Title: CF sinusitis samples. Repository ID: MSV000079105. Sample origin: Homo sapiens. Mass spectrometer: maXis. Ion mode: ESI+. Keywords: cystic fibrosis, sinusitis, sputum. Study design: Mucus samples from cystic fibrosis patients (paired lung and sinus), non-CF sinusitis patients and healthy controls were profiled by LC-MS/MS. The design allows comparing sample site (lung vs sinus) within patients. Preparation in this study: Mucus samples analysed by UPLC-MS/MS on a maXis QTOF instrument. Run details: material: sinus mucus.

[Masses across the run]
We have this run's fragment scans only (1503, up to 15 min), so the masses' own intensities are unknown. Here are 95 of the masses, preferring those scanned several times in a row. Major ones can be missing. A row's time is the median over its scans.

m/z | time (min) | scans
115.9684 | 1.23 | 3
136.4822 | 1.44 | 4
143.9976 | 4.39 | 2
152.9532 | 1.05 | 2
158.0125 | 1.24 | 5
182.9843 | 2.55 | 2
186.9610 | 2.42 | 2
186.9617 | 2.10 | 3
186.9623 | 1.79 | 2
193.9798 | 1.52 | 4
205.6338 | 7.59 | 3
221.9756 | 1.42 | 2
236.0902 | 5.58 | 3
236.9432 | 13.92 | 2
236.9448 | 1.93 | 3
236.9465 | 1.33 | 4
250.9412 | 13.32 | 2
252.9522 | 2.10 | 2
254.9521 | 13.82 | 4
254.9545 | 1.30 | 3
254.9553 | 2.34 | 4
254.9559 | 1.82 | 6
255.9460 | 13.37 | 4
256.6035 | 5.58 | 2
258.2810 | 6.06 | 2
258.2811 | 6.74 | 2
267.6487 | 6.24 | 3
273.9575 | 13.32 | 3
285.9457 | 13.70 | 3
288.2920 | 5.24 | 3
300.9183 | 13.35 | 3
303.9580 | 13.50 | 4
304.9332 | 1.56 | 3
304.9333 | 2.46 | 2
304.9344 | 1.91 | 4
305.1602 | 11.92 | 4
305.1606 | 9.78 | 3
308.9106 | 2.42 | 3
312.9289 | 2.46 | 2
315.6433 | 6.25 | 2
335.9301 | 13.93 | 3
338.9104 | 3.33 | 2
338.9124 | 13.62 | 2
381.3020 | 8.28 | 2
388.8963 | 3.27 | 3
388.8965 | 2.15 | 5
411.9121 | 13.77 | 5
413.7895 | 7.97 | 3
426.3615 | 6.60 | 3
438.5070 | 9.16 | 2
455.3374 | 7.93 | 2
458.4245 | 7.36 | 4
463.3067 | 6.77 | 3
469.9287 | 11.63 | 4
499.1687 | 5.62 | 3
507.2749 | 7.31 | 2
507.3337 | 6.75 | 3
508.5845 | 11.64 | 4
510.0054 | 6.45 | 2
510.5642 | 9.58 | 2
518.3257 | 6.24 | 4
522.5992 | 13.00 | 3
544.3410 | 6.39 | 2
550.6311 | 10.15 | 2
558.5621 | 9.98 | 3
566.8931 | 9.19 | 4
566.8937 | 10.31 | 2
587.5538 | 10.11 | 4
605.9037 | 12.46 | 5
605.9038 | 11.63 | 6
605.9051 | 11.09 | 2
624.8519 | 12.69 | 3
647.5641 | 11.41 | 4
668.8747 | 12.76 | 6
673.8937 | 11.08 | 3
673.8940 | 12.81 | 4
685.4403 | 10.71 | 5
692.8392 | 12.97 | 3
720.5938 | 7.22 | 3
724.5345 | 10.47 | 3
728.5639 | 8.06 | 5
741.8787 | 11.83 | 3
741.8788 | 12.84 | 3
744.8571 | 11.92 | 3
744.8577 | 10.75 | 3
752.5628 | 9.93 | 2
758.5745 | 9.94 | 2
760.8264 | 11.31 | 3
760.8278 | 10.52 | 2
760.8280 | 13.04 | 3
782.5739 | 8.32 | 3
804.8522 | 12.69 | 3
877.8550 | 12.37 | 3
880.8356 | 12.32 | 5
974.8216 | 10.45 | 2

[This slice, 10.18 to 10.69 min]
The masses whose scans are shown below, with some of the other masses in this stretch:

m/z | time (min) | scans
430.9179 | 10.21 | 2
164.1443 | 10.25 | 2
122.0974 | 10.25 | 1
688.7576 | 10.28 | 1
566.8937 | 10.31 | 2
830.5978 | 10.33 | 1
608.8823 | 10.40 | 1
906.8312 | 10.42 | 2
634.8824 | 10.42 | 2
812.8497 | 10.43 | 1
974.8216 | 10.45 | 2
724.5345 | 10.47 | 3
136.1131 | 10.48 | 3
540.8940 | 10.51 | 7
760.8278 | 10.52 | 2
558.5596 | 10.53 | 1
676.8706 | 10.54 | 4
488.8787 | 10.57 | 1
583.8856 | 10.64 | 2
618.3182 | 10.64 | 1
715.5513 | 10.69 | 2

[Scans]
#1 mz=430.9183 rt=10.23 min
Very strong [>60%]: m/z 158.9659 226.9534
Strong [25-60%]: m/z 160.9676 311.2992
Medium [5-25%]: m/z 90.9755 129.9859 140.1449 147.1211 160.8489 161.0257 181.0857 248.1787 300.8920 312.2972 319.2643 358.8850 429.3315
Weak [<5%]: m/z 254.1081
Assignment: Likely inorganic or metal-containing ion. A better scan would help confirm this.

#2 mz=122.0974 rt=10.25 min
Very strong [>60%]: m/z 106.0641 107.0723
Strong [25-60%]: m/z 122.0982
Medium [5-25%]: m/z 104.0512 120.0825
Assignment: Ion formula C8H12N+; adduct and structure open. A better scan would help confirm this.

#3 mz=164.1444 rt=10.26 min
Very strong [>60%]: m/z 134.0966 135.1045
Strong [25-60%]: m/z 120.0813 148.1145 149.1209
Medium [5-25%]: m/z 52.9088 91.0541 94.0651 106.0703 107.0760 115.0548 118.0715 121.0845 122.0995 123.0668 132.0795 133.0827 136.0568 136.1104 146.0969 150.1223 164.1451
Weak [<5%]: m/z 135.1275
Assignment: Ion C11H18N+, likely [M+H]+ of C11H17N; structure open. A better scan would help confirm this.
Annotated peaks:
- 91.0541 C7H7+ (C4H11N lost)
- 94.0651 C6H8N+ (C5H10 lost)
- 120.0813 C8H10N+ (C3H8 lost)
- 134.0966 C9H12N+ (C2H6 lost)
- 135.1045 C9H13N+•
- 149.1209 C10H15N+•
- 164.1451 C11H18N+ precursor

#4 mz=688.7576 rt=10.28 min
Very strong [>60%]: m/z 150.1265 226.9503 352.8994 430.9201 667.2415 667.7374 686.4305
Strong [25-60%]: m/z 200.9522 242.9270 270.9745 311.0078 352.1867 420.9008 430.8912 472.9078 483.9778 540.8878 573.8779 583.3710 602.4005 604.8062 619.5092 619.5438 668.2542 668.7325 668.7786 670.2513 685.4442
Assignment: Likely inorganic or metal-containing ion.

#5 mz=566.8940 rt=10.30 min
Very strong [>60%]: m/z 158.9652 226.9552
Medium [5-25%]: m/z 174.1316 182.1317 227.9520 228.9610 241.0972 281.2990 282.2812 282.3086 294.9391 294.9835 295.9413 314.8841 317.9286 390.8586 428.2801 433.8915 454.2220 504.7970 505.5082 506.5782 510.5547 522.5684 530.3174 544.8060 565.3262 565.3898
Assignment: Likely inorganic or metal-containing ion.

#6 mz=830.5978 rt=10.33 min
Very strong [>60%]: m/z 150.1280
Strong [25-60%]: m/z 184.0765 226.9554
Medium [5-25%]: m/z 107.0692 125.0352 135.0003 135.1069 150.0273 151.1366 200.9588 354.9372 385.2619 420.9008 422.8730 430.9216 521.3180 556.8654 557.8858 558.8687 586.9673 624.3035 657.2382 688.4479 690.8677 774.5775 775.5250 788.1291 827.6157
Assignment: Tentative composition C45H85NO10P+. The call may need more than this one scan.

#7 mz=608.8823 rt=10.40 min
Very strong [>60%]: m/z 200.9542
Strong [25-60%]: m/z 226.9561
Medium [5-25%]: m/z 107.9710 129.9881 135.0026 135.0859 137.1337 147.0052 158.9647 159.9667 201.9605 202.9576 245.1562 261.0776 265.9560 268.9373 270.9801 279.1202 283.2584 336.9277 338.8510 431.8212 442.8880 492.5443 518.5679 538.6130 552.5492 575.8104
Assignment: Likely inorganic or metal-containing ion.

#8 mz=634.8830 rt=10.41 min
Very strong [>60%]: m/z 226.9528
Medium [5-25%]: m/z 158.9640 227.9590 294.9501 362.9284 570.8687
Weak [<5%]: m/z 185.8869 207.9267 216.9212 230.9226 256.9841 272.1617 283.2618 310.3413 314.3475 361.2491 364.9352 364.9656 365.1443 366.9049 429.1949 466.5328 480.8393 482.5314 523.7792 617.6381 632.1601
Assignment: Likely inorganic or metal-containing ion.

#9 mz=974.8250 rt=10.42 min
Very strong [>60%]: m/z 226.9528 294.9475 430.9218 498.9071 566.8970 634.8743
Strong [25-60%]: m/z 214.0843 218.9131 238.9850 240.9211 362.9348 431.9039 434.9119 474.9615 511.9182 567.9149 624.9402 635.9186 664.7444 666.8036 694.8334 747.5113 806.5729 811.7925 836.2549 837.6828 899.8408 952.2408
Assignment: Tentative composition C63H108NO6+. Some main peaks are unassigned, so the spectrum may be mixed.

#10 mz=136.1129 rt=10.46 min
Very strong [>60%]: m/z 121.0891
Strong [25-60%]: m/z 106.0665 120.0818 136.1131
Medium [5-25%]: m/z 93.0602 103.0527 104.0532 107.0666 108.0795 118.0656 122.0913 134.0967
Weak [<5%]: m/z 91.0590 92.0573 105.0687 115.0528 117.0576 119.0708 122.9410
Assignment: Tentative composition C9H14N+. The call may need more than this one scan.
Annotated peaks:
- 106.0665 C7H8N+ (C2H6 lost)
- 120.0818 C8H10N+ (CH4 lost)
- 121.0891 C8H11N+•
- 136.1131 C9H14N+ precursor

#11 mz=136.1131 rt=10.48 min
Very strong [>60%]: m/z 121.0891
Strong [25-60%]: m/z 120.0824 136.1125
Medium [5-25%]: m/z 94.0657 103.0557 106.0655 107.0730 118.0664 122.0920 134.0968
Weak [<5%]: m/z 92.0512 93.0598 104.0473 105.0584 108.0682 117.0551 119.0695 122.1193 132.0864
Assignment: Tentative composition C9H14N+. The call may need more than this one scan.
Annotated peaks:
- 94.0657 C6H8N+ (C3H6 lost)
- 106.0655 C7H8N+ (C2H6 lost)
- 121.0891 C8H11N+•
- 136.1125 C9H14N+ precursor

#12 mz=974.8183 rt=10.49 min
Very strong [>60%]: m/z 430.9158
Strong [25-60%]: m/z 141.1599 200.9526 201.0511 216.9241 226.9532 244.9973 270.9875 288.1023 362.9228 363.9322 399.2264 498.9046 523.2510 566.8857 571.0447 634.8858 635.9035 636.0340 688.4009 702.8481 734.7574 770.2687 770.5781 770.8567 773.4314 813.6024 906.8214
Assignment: Tentative composition C63H108NO6+. A better scan would help confirm this. Some main peaks are unassigned, so the spectrum may be mixed.

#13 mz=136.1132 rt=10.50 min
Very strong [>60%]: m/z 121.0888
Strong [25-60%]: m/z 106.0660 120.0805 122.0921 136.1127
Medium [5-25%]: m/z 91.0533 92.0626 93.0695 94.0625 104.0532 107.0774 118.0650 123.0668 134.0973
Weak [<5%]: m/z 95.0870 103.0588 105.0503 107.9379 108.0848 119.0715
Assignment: Tentative composition C9H14N+. The call may need more than this one scan.
Annotated peaks:
- 93.0695 C7H9+ (C2H5N lost)
- 106.0660 C7H8N+ (C2H6 lost)
- 120.0805 C8H10N+ (CH4 lost)
- 121.0888 C8H11N+•
- 136.1127 C9H14N+ precursor

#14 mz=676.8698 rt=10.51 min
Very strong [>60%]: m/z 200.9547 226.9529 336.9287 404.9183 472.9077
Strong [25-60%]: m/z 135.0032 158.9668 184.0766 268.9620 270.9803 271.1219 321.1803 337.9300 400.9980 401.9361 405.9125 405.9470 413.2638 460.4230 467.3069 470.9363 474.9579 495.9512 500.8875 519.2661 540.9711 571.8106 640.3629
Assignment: Likely inorganic or metal-containing ion.

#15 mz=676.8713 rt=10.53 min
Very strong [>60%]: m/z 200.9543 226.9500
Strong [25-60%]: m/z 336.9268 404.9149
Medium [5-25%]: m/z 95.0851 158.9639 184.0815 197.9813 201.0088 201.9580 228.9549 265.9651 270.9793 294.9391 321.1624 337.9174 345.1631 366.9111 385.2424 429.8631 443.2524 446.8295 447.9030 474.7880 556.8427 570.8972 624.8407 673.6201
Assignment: Likely inorganic or metal-containing ion.

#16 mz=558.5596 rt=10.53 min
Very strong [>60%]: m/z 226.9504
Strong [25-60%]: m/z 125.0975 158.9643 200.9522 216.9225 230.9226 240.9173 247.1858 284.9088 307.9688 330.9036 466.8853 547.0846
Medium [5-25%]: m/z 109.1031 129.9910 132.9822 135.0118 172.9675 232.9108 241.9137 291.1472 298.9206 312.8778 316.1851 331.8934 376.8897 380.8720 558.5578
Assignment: Likely inorganic or metal-containing ion.

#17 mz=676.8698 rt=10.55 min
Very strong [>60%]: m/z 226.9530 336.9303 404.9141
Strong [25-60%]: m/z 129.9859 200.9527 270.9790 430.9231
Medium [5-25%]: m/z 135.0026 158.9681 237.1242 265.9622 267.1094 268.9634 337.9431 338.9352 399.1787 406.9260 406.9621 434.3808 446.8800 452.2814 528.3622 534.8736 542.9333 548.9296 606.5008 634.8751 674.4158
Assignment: Likely inorganic or metal-containing ion.

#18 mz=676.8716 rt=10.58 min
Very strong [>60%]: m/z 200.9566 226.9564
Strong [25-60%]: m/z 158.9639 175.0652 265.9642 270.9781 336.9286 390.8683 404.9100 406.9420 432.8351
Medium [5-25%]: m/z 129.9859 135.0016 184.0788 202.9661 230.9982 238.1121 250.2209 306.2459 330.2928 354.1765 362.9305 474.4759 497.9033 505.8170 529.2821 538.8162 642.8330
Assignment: Likely inorganic or metal-containing ion.

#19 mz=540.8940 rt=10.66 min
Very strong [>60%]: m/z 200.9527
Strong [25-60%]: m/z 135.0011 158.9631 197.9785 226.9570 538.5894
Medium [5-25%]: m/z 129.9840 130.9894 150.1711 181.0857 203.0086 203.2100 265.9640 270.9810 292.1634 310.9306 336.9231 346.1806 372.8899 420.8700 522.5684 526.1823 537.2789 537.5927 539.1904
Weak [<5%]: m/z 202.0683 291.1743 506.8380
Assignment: Likely inorganic or metal-containing ion.

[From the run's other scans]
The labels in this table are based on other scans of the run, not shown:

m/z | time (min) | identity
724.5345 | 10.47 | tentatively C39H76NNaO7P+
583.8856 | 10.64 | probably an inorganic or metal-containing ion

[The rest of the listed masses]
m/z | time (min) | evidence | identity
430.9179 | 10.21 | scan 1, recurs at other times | probably an inorganic or metal-containing ion (perhaps background, or a peak's tail)
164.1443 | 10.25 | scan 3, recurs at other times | probably C11H17N [M+H]+ (perhaps background, or a peak's tail)
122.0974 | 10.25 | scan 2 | probably C8H12N+
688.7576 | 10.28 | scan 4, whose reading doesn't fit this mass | unassigned
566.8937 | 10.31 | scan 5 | probably an inorganic or metal-containing ion
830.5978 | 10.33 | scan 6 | tentatively C45H85NO10P+
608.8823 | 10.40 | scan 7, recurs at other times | probably an inorganic or metal-containing ion (perhaps background, or a peak's tail)
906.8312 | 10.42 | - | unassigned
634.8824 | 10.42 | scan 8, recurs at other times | probably an inorganic or metal-containing ion (perhaps background, or a peak's tail)
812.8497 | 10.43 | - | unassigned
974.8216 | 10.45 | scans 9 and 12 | tentatively C63H108NO6+ (the spectrum may be mixed)
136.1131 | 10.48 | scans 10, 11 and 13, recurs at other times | tentatively C9H14N+ (perhaps background, or a peak's tail)
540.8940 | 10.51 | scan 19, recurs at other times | probably an inorganic or metal-containing ion (perhaps background, or a peak's tail)
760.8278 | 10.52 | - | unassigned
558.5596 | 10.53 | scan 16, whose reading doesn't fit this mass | unassigned
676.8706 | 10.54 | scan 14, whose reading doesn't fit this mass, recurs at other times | unassigned (perhaps background, or a peak's tail)
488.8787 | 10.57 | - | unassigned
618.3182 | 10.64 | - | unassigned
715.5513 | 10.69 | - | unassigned